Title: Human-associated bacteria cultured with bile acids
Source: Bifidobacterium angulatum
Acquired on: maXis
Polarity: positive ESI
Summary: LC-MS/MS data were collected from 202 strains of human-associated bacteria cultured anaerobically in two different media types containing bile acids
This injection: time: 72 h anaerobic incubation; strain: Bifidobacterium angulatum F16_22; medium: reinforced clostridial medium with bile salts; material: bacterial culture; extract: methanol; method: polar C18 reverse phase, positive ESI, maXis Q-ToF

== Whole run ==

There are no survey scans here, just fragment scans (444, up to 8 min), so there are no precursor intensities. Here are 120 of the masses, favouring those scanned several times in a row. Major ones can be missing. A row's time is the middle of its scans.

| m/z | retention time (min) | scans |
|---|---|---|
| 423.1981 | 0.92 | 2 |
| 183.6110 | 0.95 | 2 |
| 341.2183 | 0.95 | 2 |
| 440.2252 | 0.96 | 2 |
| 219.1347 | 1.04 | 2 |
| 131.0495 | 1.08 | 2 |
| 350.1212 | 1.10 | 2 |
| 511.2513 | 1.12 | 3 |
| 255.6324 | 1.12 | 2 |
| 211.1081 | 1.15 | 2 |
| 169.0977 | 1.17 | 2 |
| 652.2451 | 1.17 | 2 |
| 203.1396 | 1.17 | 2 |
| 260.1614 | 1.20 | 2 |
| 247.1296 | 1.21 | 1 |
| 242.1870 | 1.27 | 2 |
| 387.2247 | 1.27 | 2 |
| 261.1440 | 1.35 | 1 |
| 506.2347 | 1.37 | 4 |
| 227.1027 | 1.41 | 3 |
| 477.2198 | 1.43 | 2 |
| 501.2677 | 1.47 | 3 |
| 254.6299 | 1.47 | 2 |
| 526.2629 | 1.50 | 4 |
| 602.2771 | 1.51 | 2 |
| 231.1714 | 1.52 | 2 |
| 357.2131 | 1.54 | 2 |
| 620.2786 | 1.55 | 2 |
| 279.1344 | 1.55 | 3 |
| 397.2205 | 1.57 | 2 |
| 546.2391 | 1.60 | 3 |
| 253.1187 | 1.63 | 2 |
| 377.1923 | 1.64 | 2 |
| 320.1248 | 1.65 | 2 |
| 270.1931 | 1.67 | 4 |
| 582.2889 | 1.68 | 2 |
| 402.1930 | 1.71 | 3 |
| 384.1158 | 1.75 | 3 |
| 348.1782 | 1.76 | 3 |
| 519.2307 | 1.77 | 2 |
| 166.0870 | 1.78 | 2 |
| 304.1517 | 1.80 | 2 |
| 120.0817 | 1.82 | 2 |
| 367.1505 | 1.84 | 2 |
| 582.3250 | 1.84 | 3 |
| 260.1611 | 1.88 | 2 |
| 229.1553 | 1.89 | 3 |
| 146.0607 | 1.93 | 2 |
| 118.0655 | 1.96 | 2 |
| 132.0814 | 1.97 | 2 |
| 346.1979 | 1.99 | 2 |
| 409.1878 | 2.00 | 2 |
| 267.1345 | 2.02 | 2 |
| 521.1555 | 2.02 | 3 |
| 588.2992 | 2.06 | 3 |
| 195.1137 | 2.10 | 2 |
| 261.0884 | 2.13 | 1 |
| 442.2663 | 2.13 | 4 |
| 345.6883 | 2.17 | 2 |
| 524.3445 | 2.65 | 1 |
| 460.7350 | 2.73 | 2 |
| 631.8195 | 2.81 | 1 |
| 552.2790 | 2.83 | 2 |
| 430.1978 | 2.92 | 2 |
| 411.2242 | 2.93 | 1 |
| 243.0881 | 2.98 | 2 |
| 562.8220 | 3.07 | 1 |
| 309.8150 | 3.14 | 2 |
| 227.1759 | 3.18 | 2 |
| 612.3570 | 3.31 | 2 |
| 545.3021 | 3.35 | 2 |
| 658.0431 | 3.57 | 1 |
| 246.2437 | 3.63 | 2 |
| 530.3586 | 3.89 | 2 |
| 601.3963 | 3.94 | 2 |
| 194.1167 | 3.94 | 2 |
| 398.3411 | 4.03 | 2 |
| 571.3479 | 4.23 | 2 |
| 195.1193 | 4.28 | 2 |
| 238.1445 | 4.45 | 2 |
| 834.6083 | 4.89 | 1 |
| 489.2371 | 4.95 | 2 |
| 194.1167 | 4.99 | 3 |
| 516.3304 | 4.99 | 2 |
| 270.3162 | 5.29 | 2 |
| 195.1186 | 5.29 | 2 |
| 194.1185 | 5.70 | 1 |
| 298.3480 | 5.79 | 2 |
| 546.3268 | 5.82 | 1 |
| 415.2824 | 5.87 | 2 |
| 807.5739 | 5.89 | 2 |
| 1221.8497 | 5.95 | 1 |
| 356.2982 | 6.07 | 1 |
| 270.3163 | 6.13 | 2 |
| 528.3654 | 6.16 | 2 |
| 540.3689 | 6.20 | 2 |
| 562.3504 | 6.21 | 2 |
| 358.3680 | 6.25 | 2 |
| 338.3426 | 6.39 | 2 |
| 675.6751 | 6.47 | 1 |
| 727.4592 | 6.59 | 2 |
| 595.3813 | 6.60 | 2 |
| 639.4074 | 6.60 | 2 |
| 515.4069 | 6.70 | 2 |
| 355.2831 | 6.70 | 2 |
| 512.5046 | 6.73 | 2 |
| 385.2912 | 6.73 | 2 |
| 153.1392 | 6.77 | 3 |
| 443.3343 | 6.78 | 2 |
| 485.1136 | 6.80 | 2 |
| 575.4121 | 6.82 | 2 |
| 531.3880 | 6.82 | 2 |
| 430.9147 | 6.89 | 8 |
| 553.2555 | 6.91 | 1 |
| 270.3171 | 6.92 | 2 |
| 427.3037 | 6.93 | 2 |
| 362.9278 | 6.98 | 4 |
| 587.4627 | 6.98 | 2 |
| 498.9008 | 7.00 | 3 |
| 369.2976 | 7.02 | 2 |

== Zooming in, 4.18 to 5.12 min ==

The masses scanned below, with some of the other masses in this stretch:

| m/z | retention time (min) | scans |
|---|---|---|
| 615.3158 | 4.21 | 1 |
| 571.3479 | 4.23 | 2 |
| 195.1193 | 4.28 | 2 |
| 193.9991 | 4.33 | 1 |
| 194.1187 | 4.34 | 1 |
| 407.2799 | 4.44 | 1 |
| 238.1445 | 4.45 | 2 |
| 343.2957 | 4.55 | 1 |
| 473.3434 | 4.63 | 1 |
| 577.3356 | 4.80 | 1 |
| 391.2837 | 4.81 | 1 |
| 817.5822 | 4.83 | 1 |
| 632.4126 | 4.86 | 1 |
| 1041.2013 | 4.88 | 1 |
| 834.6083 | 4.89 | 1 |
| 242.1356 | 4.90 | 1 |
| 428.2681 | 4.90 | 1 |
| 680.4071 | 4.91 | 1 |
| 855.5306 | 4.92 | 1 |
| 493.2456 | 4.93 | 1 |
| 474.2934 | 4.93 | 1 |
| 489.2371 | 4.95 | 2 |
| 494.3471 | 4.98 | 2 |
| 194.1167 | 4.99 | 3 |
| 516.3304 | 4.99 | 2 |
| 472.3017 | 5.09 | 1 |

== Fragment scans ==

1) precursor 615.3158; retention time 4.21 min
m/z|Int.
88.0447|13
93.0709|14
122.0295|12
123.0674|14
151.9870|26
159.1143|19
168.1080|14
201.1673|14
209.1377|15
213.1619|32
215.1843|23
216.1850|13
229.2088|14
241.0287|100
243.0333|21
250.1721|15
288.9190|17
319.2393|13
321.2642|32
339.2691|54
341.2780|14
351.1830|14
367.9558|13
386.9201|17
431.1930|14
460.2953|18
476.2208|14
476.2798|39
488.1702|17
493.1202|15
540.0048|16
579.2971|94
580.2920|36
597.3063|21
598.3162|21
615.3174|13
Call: Tentative composition C30H51N2O7S2+. A better scan would help confirm this.

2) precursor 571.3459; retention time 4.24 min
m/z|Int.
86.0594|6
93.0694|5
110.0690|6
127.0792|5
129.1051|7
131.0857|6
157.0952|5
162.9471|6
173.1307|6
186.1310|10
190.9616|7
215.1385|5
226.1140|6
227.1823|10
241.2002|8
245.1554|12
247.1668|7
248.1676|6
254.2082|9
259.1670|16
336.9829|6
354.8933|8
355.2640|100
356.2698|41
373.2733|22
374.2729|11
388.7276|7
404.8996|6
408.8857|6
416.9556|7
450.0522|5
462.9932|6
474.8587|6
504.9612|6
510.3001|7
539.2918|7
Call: C30H51O10+; most likely C30H50O10 as [M+H]+. No structure assigned. Some main peaks are unassigned, so the spectrum may be mixed.

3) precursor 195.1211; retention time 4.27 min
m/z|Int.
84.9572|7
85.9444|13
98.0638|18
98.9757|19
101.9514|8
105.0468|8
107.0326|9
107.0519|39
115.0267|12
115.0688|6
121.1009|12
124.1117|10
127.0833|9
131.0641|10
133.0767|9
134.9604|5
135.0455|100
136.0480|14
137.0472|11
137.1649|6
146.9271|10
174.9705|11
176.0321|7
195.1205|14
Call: Composition C11H16NO2+; not identified further. What was isolated is the M+1 isotope of that ion.

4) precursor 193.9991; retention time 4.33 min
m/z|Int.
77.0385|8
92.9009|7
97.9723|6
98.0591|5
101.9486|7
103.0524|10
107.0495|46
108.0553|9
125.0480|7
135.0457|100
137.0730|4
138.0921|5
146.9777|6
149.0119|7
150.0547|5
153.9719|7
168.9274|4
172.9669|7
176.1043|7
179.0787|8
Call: Fragments with one fitting formula: 77.0385 C6H5+. No formula scored well. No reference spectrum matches.

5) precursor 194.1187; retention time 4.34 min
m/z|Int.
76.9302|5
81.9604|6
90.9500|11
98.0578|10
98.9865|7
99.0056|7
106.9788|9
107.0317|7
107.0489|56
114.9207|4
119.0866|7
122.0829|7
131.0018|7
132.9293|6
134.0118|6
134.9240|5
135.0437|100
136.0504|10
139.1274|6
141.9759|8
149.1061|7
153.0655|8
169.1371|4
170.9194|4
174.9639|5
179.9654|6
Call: Composition C11H16NO2+; not identified further. A better scan would help confirm this.
Peaks:
m/z 107.0489 C7H7O+ (loss of C4H9NO)
m/z 135.0437 C8H7O2+ (loss of C3H9N)
Possible structures (probability):
(4-carboxyphenyl)methyl-trimethylazanium, C[N+](C)(C)Cc1ccc(C(=O)O)cc1 as [M]+, p=11%
2-phenyl-2-(trimethylazaniumyl)acetate, C[N+](C)(C)C(C(=O)[O-])c1ccccc1 as [M+H]+, p=3%
C[N+](C)(C)CC(=O)c1ccc(O)cc1 as [M]+ (in silico), p=3%
not listed, p=83%

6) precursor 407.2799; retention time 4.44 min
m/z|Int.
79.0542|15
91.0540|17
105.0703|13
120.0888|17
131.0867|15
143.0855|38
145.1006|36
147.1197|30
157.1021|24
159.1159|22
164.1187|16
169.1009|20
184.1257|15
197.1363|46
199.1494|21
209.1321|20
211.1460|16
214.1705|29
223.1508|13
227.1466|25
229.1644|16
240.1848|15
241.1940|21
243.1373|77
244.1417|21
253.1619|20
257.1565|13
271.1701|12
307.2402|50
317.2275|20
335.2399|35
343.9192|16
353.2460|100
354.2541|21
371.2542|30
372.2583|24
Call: C24H39O5+; most likely C24H38O5 as [M+H]+. No structure assigned.

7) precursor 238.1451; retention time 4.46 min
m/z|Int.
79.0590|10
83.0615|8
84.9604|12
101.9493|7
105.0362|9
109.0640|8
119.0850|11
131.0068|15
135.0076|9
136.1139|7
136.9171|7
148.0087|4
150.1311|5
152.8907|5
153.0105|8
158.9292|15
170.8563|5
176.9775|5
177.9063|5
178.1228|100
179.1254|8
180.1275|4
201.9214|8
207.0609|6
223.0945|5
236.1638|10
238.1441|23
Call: C13H20NO3+; most likely C13H19NO3 as [M+H]+. No structure assigned. A better scan would help confirm this.
Peaks:
m/z 109.0640 C7H9O+
m/z 119.0850 C9H11+
m/z 178.1228 C11H16NO+ (loss of C2H4O2)
m/z 238.1441 C13H20NO3+ precursor

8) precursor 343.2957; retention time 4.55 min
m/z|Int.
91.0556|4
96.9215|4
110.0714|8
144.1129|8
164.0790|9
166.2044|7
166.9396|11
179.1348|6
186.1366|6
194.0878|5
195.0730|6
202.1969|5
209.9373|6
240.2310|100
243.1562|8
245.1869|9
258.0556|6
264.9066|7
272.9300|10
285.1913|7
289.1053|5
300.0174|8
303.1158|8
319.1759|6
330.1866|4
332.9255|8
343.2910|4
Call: Tentative composition C19H39N2O3+. Likely class: Carboxylic acids and derivatives.
Peaks:
m/z 240.2310 C15H30NO+
m/z 245.1869 C12H25N2O3+ (loss of C7H14)

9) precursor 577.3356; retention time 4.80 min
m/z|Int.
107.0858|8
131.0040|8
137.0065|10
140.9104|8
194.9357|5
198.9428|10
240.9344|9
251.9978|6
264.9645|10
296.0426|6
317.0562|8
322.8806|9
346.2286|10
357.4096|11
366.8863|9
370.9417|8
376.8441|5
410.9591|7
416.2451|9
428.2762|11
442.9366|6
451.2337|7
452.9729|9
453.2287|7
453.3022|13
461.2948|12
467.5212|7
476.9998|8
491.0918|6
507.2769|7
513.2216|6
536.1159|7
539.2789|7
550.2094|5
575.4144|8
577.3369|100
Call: Tentative composition C30H50NaO9+. This ion alone may not settle the call.

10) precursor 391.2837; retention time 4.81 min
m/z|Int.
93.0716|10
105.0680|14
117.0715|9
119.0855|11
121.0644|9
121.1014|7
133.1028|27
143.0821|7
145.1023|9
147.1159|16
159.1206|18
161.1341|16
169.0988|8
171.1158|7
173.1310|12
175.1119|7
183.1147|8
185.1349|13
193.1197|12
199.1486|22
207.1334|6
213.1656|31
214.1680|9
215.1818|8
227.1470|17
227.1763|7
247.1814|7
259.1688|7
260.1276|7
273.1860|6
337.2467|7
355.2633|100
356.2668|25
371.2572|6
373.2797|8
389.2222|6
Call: Composition C24H39O4+; not identified further. A better scan would help confirm this.

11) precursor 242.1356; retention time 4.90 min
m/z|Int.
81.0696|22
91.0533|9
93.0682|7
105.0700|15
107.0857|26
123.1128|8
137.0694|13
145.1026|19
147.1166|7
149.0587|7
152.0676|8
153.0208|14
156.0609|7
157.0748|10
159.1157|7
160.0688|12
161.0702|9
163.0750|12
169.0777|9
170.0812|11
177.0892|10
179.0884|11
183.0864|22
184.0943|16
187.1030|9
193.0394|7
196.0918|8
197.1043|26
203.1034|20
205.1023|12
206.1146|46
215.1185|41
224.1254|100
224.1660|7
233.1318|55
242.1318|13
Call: Neutral losses: H2O to 224.1254, 2 H2O to 206.1146. No formula scored well. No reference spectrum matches.

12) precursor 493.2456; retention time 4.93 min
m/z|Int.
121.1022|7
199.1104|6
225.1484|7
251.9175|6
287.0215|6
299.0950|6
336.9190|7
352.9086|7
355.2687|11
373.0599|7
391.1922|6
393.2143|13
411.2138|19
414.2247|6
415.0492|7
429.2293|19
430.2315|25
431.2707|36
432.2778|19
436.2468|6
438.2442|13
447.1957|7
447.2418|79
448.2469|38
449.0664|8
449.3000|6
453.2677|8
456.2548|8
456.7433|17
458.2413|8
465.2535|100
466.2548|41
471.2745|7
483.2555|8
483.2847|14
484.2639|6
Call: Tentative composition C27H33N4O5+. A better scan would help confirm this.

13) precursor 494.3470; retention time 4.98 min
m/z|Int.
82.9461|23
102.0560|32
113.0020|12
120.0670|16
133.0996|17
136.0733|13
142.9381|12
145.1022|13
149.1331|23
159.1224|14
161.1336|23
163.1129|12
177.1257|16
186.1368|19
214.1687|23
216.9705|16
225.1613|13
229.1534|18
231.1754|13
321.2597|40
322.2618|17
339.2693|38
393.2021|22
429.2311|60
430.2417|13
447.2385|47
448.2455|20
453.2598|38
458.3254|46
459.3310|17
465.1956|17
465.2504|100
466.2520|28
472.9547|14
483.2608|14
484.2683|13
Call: Tentative composition C28H48NO6+. Some main peaks are unassigned, so the spectrum may be mixed.

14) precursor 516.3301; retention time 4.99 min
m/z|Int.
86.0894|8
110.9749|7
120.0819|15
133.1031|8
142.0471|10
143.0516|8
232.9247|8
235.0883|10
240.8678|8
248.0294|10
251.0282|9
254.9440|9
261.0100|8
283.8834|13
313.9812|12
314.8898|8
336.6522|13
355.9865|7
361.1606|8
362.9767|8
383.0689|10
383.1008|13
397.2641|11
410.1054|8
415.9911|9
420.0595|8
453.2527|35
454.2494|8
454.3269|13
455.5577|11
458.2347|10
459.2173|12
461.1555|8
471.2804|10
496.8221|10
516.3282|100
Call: Tentative composition C28H47NNaO6+. A better scan would help confirm this.

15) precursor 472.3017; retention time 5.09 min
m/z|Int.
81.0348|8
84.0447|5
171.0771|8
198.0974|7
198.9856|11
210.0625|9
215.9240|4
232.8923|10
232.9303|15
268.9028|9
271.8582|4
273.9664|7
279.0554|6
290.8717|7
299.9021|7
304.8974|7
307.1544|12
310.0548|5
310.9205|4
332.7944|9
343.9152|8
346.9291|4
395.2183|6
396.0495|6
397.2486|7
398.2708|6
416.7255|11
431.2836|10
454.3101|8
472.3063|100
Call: Tentative composition C26H43NNaO5+. A better scan would help confirm this.

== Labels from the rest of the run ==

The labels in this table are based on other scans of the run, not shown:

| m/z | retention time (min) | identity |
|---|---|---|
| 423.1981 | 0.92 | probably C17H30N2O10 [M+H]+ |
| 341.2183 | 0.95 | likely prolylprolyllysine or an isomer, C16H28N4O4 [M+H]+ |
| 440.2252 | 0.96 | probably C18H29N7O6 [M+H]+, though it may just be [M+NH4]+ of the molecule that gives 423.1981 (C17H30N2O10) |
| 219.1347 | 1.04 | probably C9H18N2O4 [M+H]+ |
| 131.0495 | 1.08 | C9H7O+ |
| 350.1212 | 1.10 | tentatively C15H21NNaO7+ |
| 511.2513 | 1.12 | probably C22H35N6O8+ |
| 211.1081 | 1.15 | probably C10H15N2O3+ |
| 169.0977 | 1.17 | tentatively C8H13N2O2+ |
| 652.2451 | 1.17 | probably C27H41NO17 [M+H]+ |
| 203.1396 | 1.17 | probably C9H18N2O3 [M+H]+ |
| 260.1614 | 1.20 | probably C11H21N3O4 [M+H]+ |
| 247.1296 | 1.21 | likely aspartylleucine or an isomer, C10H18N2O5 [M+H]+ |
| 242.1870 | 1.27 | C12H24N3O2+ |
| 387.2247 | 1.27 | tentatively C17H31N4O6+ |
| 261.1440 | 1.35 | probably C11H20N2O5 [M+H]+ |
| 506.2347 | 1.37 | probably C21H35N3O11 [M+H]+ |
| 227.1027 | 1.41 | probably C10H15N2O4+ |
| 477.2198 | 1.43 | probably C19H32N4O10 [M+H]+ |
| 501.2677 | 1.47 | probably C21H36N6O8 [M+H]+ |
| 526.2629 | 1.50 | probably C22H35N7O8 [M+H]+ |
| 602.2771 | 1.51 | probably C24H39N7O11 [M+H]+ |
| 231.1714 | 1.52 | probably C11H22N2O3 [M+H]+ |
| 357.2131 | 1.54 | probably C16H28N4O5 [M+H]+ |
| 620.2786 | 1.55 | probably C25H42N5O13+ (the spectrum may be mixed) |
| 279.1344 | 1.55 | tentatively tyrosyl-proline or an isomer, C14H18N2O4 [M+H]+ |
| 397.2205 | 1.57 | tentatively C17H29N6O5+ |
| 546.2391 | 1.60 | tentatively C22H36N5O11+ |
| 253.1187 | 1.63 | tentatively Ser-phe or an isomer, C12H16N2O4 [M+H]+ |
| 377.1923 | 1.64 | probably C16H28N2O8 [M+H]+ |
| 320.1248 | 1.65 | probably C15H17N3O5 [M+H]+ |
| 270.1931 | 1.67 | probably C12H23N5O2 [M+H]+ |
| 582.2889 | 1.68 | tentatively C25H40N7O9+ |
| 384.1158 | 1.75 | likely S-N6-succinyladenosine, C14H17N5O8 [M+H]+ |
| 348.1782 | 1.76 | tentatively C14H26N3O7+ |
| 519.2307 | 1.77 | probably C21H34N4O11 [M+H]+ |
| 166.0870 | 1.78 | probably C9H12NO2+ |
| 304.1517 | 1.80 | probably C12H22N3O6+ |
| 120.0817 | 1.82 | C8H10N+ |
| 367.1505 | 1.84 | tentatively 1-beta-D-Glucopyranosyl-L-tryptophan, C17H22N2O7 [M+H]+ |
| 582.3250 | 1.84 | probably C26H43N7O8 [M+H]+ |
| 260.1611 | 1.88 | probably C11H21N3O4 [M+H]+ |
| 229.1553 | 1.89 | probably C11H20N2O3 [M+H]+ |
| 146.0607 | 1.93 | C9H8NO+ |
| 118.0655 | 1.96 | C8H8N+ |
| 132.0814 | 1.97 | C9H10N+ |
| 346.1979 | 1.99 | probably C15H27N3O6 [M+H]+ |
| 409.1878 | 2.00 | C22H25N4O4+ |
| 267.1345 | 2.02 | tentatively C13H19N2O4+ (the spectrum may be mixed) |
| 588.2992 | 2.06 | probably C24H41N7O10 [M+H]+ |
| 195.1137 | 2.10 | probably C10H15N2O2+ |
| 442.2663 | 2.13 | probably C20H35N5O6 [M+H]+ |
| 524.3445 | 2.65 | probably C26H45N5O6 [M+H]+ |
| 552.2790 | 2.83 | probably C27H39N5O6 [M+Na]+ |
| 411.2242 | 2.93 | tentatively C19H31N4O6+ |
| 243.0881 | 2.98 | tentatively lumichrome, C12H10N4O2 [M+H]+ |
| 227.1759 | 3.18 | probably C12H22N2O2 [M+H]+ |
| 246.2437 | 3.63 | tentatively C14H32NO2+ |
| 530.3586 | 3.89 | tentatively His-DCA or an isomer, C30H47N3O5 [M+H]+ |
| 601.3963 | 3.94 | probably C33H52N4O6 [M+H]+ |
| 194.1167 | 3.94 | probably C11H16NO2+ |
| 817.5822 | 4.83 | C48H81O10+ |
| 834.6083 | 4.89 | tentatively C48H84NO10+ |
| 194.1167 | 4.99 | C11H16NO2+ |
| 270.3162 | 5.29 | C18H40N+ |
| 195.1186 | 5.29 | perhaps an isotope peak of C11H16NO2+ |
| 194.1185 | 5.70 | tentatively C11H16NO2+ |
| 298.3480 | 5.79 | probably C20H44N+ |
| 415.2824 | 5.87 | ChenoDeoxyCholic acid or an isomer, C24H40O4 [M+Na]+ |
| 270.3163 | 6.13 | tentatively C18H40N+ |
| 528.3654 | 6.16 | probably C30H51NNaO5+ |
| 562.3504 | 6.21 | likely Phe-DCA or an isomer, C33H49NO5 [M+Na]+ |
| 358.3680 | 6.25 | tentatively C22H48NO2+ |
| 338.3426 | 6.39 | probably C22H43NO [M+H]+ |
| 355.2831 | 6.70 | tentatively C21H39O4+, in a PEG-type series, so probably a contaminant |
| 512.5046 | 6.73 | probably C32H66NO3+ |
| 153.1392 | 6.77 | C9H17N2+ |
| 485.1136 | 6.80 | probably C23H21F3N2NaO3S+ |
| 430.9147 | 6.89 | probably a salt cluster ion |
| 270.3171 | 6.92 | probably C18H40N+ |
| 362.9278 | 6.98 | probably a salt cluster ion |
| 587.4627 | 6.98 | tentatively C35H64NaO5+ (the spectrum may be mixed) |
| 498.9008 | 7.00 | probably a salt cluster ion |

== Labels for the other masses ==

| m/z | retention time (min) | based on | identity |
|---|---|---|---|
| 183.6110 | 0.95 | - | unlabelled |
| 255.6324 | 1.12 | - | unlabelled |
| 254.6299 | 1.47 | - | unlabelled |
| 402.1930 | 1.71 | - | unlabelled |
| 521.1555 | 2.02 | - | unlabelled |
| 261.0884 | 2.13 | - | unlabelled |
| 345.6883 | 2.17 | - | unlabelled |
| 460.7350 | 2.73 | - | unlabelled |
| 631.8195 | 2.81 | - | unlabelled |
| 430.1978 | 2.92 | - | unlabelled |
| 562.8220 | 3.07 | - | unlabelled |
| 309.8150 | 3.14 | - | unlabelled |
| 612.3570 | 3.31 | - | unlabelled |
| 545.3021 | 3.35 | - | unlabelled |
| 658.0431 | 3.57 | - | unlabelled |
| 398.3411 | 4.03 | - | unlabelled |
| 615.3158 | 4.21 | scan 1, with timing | tentatively C30H51N2O7S2+, though it may just be [M+2Na-H]+ of the molecule that gives 571.3479 (C30H50O10) |
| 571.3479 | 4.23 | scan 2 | probably C30H50O10 [M+H]+ (the spectrum may be mixed) |
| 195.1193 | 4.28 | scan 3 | perhaps an isotope peak of C11H16NO2+ |
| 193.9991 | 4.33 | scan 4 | unlabelled |
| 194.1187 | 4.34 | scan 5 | probably C11H16NO2+ |
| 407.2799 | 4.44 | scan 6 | probably C24H38O5 [M+H]+ |
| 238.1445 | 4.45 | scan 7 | probably C13H19NO3 [M+H]+ |
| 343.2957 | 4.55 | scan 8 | tentatively C19H39N2O3+ |
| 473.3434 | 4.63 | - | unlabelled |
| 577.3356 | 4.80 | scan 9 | tentatively C30H50NaO9+ |
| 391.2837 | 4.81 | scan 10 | probably C24H39O4+ |
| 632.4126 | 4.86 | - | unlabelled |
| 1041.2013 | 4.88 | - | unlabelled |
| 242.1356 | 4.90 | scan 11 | unlabelled |
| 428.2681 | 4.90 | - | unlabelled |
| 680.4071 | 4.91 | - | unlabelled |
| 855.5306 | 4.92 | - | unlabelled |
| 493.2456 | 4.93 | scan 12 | tentatively C27H33N4O5+ |
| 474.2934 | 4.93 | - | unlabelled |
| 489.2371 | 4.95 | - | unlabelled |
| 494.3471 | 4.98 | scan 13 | tentatively C28H48NO6+ (the spectrum may be mixed) |
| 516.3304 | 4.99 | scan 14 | tentatively C28H47NNaO6+ |
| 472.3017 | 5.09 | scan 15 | tentatively C26H43NNaO5+ |
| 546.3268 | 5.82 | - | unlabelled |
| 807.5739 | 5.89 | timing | probably [2M+Na]+ of the molecule that gives 415.2824 (ChenoDeoxyCholic acid or an isomer) |
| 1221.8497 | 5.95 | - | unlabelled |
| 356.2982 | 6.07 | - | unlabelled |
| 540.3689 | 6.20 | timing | probably [M+H]+ of the molecule that gives 562.3504 (likely Phe-DCA or an isomer) |
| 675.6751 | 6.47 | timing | probably [2M+H]+ of the molecule that gives 338.3426 (C22H43NO) |
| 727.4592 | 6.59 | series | probably a PEG-type polymer or detergent, in a series 44.026 Da apart in neutral mass |
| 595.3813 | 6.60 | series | probably a PEG-type polymer or detergent, in a series 44.026 Da apart in neutral mass |
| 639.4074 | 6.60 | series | probably a PEG-type polymer or detergent, in a series 44.026 Da apart in neutral mass |
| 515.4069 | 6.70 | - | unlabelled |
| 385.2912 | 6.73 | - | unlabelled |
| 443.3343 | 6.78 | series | probably a PEG-type polymer or detergent, in a series 44.026 Da apart in neutral mass |
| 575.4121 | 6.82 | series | probably a PEG-type polymer or detergent, in a series 44.026 Da apart in neutral mass |
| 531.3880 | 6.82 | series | probably a PEG-type polymer or detergent, in a series 44.026 Da apart in neutral mass |
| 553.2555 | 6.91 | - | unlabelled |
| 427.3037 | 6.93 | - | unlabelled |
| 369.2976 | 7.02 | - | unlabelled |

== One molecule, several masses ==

- At 5.87 min, 2 masses probably come from one molecule, ChenoDeoxyCholic acid or an isomer (C24H40O4): 415.2824 [M+Na]+ and 807.5739 [2M+Na]+.
- At 6.21 min, 2 masses probably come from one molecule, likely Phe-DCA or an isomer (C33H49NO5): 562.3504 [M+Na]+ and 540.3689 [M+H]+.
- At 6.39 min, 2 masses probably come from one molecule, C22H43NO: 338.3426 [M+H]+ and 675.6751 [2M+H]+.